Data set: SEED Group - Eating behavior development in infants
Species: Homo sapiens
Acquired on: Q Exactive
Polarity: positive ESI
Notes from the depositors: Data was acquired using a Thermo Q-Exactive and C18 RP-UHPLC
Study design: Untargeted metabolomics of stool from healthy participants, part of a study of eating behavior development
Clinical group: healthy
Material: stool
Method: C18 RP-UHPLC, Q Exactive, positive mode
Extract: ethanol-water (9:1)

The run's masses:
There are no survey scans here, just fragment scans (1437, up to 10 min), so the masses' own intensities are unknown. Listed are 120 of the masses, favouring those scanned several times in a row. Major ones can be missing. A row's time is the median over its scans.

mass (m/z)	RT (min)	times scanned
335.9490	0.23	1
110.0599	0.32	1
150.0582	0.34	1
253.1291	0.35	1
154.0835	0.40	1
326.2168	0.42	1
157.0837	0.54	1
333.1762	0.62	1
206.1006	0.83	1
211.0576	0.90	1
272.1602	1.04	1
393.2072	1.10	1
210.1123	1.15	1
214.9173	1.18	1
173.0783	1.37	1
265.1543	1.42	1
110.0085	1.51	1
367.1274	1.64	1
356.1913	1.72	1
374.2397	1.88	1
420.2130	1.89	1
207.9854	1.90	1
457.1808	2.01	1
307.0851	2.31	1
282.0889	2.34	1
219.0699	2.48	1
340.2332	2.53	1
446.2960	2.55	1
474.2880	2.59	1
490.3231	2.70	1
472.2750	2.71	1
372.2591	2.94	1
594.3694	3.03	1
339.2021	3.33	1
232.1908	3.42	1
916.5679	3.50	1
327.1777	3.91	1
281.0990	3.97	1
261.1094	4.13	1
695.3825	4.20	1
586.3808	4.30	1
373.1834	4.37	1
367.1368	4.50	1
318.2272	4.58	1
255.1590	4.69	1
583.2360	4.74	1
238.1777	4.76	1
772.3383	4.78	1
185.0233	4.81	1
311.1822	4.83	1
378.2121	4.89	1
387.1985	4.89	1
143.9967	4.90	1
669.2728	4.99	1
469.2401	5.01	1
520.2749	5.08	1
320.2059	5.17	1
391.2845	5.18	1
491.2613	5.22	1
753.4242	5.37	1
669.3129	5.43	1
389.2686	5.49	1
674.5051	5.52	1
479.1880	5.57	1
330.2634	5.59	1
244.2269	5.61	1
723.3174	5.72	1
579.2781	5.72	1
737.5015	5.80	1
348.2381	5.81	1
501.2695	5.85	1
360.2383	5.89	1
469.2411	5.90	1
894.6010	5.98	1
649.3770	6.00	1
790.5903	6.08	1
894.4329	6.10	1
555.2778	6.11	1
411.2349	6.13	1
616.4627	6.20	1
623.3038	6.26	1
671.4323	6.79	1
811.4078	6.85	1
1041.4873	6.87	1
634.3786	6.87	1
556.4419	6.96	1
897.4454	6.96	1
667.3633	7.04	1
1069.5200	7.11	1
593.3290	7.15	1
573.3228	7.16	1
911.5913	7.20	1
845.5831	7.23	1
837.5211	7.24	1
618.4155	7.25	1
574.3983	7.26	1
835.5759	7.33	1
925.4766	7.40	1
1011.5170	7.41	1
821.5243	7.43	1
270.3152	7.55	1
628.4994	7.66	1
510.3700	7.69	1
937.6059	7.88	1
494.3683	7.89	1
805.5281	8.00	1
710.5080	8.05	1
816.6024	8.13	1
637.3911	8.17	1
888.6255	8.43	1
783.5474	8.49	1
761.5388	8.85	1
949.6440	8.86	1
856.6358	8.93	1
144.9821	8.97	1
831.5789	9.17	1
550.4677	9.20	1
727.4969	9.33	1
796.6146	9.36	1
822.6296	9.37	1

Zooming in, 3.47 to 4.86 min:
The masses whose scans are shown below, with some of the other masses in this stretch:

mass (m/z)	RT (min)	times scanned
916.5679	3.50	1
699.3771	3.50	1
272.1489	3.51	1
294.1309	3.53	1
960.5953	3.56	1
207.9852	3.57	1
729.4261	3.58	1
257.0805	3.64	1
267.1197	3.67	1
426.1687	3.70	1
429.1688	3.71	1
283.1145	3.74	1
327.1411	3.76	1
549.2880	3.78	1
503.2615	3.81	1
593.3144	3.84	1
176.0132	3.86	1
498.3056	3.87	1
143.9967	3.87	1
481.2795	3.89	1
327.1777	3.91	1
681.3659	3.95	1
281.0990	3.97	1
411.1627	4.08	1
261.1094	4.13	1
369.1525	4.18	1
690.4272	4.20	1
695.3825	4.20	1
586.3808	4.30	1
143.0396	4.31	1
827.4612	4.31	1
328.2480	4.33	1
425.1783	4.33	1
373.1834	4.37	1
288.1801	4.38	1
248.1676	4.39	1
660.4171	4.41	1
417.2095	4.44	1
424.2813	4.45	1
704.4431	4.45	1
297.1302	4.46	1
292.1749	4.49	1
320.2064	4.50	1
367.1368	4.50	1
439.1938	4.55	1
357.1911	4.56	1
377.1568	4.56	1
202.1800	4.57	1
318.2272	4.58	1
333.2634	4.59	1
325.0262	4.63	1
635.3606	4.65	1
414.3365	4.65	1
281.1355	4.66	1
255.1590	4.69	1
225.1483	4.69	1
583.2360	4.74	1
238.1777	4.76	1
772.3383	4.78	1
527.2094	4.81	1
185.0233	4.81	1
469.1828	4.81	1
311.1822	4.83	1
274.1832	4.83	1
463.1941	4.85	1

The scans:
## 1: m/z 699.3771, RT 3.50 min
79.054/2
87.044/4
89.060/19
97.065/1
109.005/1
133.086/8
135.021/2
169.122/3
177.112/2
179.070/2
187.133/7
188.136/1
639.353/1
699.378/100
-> Likely formula C30H60O16 ([M+Na]+, ion C30H60NaO16+). Another ion of the same compound would help confirm this. Confidence 0.72.
Peak formulas, by exact mass: 699.378 = C30H60NaO16+ (precursor); 187.133 = C10H19O3+; 179.070 = C10H11O3+; 177.112 = C8H17O4+; 169.122 = C10H17O2+; 97.065 = C6H9O+; 89.060 = C4H9O2+; 87.044 = C4H7O2+; 79.054 = C6H7+

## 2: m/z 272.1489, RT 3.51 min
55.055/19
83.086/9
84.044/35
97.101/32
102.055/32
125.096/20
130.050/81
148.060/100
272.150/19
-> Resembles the [M+H-H2O]+ spectrum of 3-hydroxylauroyl glutamic acid (CCCCCCCCCC(O)CC(=O)NC(CCC(=O)O)C(=O)O, m/z 328.2118); the precursor differs by -C4H8. That gives C13H22NO5+.
Peak formulas, by exact mass: 272.150 = C13H22NO5+ (precursor); 148.060 = C5H10NO4+; 130.050 = C5H8NO3+; 125.096 = C8H13O+; 102.055 = C4H8NO2+; 97.101 = C7H13+; 84.044 = C4H6NO+; 83.086 = C6H11+; 55.055 = C4H7+

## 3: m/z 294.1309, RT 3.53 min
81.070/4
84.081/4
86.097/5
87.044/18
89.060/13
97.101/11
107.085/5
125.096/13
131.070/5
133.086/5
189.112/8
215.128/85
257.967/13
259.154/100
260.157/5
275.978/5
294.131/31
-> Ion formula probably C10H25KNO6+. Another ion of the same compound would help confirm this.

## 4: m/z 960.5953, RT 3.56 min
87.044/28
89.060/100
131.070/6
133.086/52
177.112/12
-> [M+NH4]+ of C42H86O22, probably OCCOCCOCCOCCOCCOCCOCCOCCOCCOCCOCCOCCOCCOCCOCCOCCOCCOCCOCCOCCOCCO. Confidence 0.77.
Chance of each structure for C42H86O22 [M+NH4]+: 77% OCCOCCOCCOCCOCCOCCOCCOCCOCCOCCOCCOCCOCCOCCOCCOCCOCCOCCOCCOCCOCCO; 23% not listed
Peak formulas, by exact mass: 177.112 = C8H17O4+ (*CCOCCOCCOCCO); 131.070 = C6H11O3+; 89.060 = C4H9O2+ (*CCOCCO); 87.044 = C4H7O2+

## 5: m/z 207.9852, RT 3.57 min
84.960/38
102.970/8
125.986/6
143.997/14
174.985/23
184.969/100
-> Reads as inorganic or metal-containing ion. Confidence 0.80.

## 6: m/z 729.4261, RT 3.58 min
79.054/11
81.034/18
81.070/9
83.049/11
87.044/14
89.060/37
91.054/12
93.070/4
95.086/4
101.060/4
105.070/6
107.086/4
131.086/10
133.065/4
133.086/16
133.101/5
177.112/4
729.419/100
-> Tentative formulas, best first: C34H65O16+, score 0.70. If right, neutral C34H64O16, [M+H]+. Under C34H65O16+: fragment formulas: 177.112 C8H17O4+, 133.065 C9H9O+, 131.086 C10H11+, 107.086 C8H11+, 105.070 C8H9+, 101.060 C5H9O2+, 95.086 C7H11+, 93.070 C7H9+, 91.054 C7H7+, 89.060 C4H9O2+, 87.044 C4H7O2+, 83.049 C5H7O+, 81.070 C6H9+, 81.034 C5H5O+, 79.054 C6H7+.

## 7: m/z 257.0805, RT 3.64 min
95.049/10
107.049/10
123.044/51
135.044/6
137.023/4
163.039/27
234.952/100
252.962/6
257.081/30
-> The ion is C15H13O4+.

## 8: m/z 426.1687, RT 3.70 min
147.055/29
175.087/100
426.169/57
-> Domperidone, Oc1nc2ccccc2n1CCCN1CCC(n2c(O)nc3cc(Cl)ccc32)CC1; C22H24ClN5O2, [M+H]+. No standard was run. Confidence 0.90.
Chance of each structure for C22H24ClN5O2 [M+H]+: 90% Domperidone, Oc1nc2ccccc2n1CCCN1CCC(n2c(O)nc3cc(Cl)ccc32)CC1; 10% not listed
Peak formulas, by exact mass: 426.169 = C22H25ClN5O2+ (precursor); 175.087 = C10H11N2O+ (*CCCn1c(O)nc2ccccc21); 147.055 = C8H7N2O+ (*Cn1c(O)nc2ccccc21)

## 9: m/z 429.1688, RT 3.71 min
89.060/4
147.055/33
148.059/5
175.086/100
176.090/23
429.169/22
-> Tentative formulas, best first: C22H26ClN4O3+, score 0.26.

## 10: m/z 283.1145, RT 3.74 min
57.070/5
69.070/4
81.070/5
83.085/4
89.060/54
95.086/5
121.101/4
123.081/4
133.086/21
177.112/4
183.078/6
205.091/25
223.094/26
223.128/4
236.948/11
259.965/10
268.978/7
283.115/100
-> Likely formula C12H20O6 ([M+Na]+, ion C12H20NaO6+). Confidence 0.85.
Peak formulas, by exact mass: 283.115 = C12H20NaO6+ (precursor); 223.094 = C10H16NaO4+; 177.112 = C8H17O4+; 123.081 = C8H11O+; 121.101 = C9H13+; 95.086 = C7H11+; 89.060 = C4H9O2+; 83.085 = C6H11+; 81.070 = C6H9+; 69.070 = C5H9+; 57.070 = C4H9+

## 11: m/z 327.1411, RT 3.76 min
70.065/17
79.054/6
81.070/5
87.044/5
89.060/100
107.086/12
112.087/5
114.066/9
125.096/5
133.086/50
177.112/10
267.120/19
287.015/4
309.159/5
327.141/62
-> Tentative formulas, best first: C12H19N6O5+, score 0.19. Precursor loses C2H4O2 to 267.120. Low-mass fragments fit 125.096 C8H13O+, 114.066 C4H8N3O+, 107.086 C8H11+, 89.060 C4H9O2+, 87.044 C4H7O2+, 81.070 C6H9+, 79.054 C6H7+, 70.065 C4H8N+. Commonly read as 89.060 (polyethylene glycol unit), 70.065 (proline immonium), though other structures fit.

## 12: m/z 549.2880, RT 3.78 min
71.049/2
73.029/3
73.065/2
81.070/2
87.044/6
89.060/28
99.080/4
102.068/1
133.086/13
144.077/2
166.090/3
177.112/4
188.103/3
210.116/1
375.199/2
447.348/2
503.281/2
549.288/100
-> Tentatively O=C(CCCCCCC(=O)OCCOCCOCCOCCO)OCCOCCOCCOCCO (C24H46O12, [M+Na]+). Another ion of the same compound would help confirm this. Confidence 0.50.
Peak formulas, by exact mass: 549.288 = C24H46NaO12+ (precursor); 503.281 = C23H44NaO10+; 375.199 = C16H32NaO8+; 177.112 = C8H17O4+; 99.080 = C6H11O+; 89.060 = C4H9O2+; 87.044 = C4H7O2+; 81.070 = C6H9+; 73.065 = C4H9O+; 73.029 = C3H5O2+; 71.049 = C4H7O+

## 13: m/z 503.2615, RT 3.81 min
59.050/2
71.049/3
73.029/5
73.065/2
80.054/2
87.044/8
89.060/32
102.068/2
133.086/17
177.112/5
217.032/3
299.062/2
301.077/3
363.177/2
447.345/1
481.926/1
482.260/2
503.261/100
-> Ion formula probably C26H40NaO8+. Confidence 0.51.
Peak formulas, by exact mass: 503.261 = C26H40NaO8+ (precursor); 363.177 = C18H28NaO6+; 217.032 = C6H10NaO7+; 177.112 = C8H17O4+; 89.060 = C4H9O2+; 87.044 = C4H7O2+; 73.065 = C4H9O+; 73.029 = C3H5O2+; 71.049 = C4H7O+; 59.050 = C3H7O+

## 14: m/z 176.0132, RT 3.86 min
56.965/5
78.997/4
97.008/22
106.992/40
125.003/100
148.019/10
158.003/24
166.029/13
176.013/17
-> Probably not a sample metabolite as such: calcium adduct ion, CaC6H6N3O+. A better scan would help confirm this. Confidence 0.81.

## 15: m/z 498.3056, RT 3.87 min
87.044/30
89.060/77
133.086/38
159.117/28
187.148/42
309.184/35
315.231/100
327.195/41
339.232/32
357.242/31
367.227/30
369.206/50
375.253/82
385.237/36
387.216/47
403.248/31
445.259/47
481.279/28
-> Likely formula C26H40O8 ([M+NH4]+, ion C26H44NO8+). Confidence 0.87.
Peak formulas, by exact mass: 481.279 = C26H41O8+; 445.259 = C26H37O6+; 403.248 = C24H35O5+; 387.216 = C23H31O5+; 385.237 = C24H33O4+; 375.253 = C23H35O4+; 369.206 = C23H29O4+; 367.227 = C24H31O3+; 357.242 = C23H33O3+; 339.232 = C23H31O2+; 315.231 = C21H31O2+; 187.148 = C14H19+; 159.117 = C12H15+; 89.060 = C4H9O2+; 87.044 = C4H7O2+

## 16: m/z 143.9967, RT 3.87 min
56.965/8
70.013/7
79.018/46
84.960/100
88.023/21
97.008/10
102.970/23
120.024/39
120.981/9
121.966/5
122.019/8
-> Reads as inorganic or metal-containing ion. A better scan would help confirm this. Confidence 0.78.

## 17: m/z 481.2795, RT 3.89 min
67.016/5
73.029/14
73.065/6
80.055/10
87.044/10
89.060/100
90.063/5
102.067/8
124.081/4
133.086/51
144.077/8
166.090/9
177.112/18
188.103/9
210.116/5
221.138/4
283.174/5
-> Elutes with scan 15, and the two masses fit one molecule, C26H40O8, as [M+NH4]+ there and [M+H]+ here. So this ion is probably C26H41O8+.
Peak formulas, by exact mass: 283.174 = C12H27O7+; 221.138 = C10H21O5+; 177.112 = C8H17O4+; 89.060 = C4H9O2+; 87.044 = C4H7O2+; 73.065 = C4H9O+; 73.029 = C3H5O2+

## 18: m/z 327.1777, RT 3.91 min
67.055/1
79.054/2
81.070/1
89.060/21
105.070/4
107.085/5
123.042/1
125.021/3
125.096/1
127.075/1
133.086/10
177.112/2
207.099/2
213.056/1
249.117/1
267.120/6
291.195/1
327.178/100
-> Likely formula C15H28O6 ([M+Na]+, ion C15H28NaO6+). A better scan would help confirm this. Confidence 0.75.
Peak formulas, by exact mass: 327.178 = C15H28NaO6+ (precursor); 267.120 = C12H20NaO5+; 207.099 = C10H16NaO3+; 177.112 = C8H17O4+; 127.075 = C7H11O2+; 125.096 = C8H13O+; 125.021 = C4H6NaO3+; 123.042 = C5H8NaO2+; 107.085 = C8H11+; 105.070 = C8H9+; 89.060 = C4H9O2+; 81.070 = C6H9+; 79.054 = C6H7+; 67.055 = C5H7+

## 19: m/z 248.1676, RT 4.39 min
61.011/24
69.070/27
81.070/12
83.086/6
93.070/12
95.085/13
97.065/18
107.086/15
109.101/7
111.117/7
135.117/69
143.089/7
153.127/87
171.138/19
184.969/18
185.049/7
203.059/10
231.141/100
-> The ion is C12H26NO2S+. Confidence 0.98.
Peak formulas, by exact mass: 231.141 = C12H23O2S+; 171.138 = C10H19O2+; 153.127 = C10H17O+; 143.089 = C8H15S+; 135.117 = C10H15+; 111.117 = C8H15+; 109.101 = C8H13+; 107.086 = C8H11+; 97.065 = C6H9O+; 95.085 = C7H11+; 93.070 = C7H9+; 83.086 = C6H11+; 81.070 = C6H9+; 69.070 = C5H9+; 61.011 = C2H5S+

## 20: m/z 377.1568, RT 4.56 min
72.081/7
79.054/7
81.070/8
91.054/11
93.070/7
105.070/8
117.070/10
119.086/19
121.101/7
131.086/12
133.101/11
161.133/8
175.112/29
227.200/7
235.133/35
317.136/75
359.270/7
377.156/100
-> Likely formula C18H26O7 ([M+Na]+, ion C18H26NaO7+). Confidence 0.99.
Chance of each structure for C18H26O7 [M+Na]+: 33% CC(=O)OCC(OC(C)=O)C(OC(C)=O)C1CC(C)=C(C)CC1C=O; 3% COC(=O)C=CCCCCC1C(OC(C)=O)CC(OC(C)=O)C1C=O; 3% COC(=O)CC=C(C)C(C)C1C=CC(OC(C)=O)C(COC(C)=O)O1; 61% not listed
Peak formulas, by exact mass: 377.156 = C18H26NaO7+ (precursor); 317.136 = C16H22NaO5+; 235.133 = C14H19O3+; 175.112 = C12H15O+; 161.133 = C12H17+; 131.086 = C10H11+; 121.101 = C9H13+; 119.086 = C9H11+; 117.070 = C9H9+; 105.070 = C8H9+; 93.070 = C7H9+; 91.054 = C7H7+; 81.070 = C6H9+; 79.054 = C6H7+

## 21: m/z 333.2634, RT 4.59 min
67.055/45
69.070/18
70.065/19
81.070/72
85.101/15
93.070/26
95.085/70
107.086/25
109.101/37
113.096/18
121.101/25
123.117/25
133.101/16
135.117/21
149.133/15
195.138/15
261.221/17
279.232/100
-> Precursor loses 3 H2O to 279.232. Low-mass fragments fit 123.117 C9H15+, 121.101 C9H13+, 113.096 C7H13O+, 109.101 C8H13+, 107.086 C8H11+, 95.085 C7H11+, 93.070 C7H9+, 85.101 C6H13+, 81.070 C6H9+, 70.065 C4H8N+, 69.070 C5H9+, 67.055 C5H7+. Commonly read as 70.065 (proline immonium), though other structures fit.

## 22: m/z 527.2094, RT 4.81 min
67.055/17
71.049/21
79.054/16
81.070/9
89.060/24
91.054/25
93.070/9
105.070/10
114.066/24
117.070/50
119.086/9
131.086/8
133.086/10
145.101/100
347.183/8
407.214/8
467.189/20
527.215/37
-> Tentative formulas, best first: C20H35N2O14+, score 0.16. Precursor loses C2H4O2 to 467.189. Low-mass fragments fit 145.101 C11H13+, 131.086 C10H11+, 119.086 C9H11+, 117.070 C9H9+, 114.066 C4H8N3O+, 105.070 C8H9+, 93.070 C7H9+, 91.054 C7H7+, 89.060 C4H9O2+, 81.070 C6H9+, 79.054 C6H7+, 71.049 C4H7O+, 67.055 C5H7+. Commonly read as 91.054 (benzyl or tropylium), 89.060 (polyethylene glycol unit), though other structures fit.

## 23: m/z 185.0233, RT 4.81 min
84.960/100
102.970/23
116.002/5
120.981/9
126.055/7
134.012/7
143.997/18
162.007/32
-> Probably not a sample metabolite as such: calcium adduct ion, CaC5H9N2O3+. Confidence 0.93.

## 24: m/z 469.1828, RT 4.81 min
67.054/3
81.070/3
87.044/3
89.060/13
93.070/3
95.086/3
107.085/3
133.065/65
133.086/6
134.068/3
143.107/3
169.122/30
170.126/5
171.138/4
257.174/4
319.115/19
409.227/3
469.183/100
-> Likely formula C24H30O8 ([M+Na]+, ion C24H30NaO8+). Confidence 0.76.
Peak formulas, by exact mass: 469.183 = C24H30NaO8+ (precursor); 319.115 = C15H20NaO6+; 257.174 = C14H25O4+; 171.138 = C10H19O2+; 169.122 = C10H17O2+; 143.107 = C8H15O2+; 133.065 = C9H9O+; 107.085 = C8H11+; 95.086 = C7H11+; 93.070 = C7H9+; 89.060 = C4H9O2+; 87.044 = C4H7O2+; 81.070 = C6H9+; 67.054 = C5H7+

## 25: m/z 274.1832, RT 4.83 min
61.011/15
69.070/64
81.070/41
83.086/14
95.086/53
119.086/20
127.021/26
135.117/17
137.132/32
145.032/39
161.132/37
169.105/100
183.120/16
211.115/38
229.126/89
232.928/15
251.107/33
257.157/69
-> The ion is C14H28NO2S+. Confidence 0.93.
Peak formulas, by exact mass: 257.157 = C14H25O2S+; 229.126 = C12H21O2S+; 211.115 = C12H19OS+; 183.120 = C11H19S+; 169.105 = C10H17S+; 161.132 = C12H17+; 145.032 = C6H9O2S+; 137.132 = C10H17+; 135.117 = C10H15+; 127.021 = C6H7OS+; 119.086 = C9H11+; 95.086 = C7H11+; 83.086 = C6H11+; 81.070 = C6H9+; 69.070 = C5H9+; 61.011 = C2H5S+

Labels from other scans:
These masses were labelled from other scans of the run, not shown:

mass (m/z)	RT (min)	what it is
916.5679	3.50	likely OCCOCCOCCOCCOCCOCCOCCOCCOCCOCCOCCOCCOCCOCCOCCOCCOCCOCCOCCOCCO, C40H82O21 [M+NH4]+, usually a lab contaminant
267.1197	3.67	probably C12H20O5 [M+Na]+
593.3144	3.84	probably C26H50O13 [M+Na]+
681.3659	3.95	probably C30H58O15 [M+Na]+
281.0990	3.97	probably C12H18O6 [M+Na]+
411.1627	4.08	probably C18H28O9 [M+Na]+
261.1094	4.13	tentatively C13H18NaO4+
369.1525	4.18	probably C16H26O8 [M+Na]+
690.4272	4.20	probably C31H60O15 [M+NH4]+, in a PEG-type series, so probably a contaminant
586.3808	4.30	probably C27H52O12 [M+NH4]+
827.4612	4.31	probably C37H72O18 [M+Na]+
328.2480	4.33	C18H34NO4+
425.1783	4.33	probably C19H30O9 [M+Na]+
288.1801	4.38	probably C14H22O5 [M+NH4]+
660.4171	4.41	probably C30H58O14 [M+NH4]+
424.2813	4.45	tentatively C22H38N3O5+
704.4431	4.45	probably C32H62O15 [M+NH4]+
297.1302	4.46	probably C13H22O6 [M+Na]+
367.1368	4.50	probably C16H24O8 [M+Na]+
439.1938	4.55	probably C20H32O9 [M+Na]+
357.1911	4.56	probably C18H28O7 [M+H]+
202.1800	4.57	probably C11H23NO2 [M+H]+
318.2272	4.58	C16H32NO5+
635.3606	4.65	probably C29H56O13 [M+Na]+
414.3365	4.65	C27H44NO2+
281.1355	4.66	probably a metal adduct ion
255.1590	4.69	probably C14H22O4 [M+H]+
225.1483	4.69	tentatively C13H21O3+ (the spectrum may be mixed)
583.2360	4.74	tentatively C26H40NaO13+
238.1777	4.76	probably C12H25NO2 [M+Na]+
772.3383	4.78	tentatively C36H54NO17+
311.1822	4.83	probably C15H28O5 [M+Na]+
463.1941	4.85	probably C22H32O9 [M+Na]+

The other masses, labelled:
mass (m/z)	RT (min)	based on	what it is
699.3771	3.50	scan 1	probably C30H60O16 [M+Na]+
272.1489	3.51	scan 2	C13H22NO5+
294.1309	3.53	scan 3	tentatively C10H25KNO6+
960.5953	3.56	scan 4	likely OCCOCCOCCOCCOCCOCCOCCOCCOCCOCCOCCOCCOCCOCCOCCOCCOCCOCCOCCOCCOCCO, C42H86O22 [M+NH4]+, usually a lab contaminant
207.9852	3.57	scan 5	probably an inorganic or metal-containing ion
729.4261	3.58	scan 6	no label
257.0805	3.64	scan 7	probably C15H13O4+
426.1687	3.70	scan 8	Domperidone, C22H24ClN5O2 [M+H]+
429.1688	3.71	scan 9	no label
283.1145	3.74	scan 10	probably C12H20O6 [M+Na]+
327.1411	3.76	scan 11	no label
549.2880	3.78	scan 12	tentatively O=C(CCCCCCC(=O)OCCOCCOCCOCCO)OCCOCCOCCOCCO, C24H46O12 [M+Na]+, usually a lab contaminant
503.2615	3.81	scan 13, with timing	probably [M+Na]+ of the molecule that gives 498.3056 (C26H40O8)
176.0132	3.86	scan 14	probably a calcium adduct ion
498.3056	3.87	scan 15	probably C26H40O8 [M+NH4]+
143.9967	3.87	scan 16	probably an inorganic or metal-containing ion
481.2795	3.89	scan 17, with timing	probably [M+H]+ of the molecule that gives 498.3056 (C26H40O8)
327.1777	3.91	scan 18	probably C15H28O6 [M+Na]+
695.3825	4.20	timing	probably [M+Na]+ of the molecule that gives 690.4272 (C31H60O15), in a PEG-type series, so probably a contaminant
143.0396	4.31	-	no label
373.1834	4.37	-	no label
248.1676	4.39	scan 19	C12H26NO2S+
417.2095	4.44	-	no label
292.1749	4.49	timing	probably [M+NH4]+ of the molecule that gives 297.1302 (C13H22O6)
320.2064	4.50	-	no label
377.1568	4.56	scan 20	probably C18H26O7 [M+Na]+
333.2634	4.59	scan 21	no label
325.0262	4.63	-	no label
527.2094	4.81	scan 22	no label
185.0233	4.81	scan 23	probably a calcium adduct ion
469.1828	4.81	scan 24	probably C24H30O8 [M+Na]+
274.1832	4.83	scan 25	C14H28NO2S+

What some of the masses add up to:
- At 3.87 min, 3 masses probably come from one molecule, C26H40O8: 498.3056 [M+NH4]+, 481.2795 [M+H]+ and 503.2615 [M+Na]+.
- At 4.20 min, 2 masses probably come from one molecule, C31H60O15, in a PEG-type series, so probably a contaminant: 690.4272 [M+NH4]+ and 695.3825 [M+Na]+.
- At 4.46 min, 2 masses probably come from one molecule, C13H22O6: 297.1302 [M+Na]+ and 292.1749 [M+NH4]+.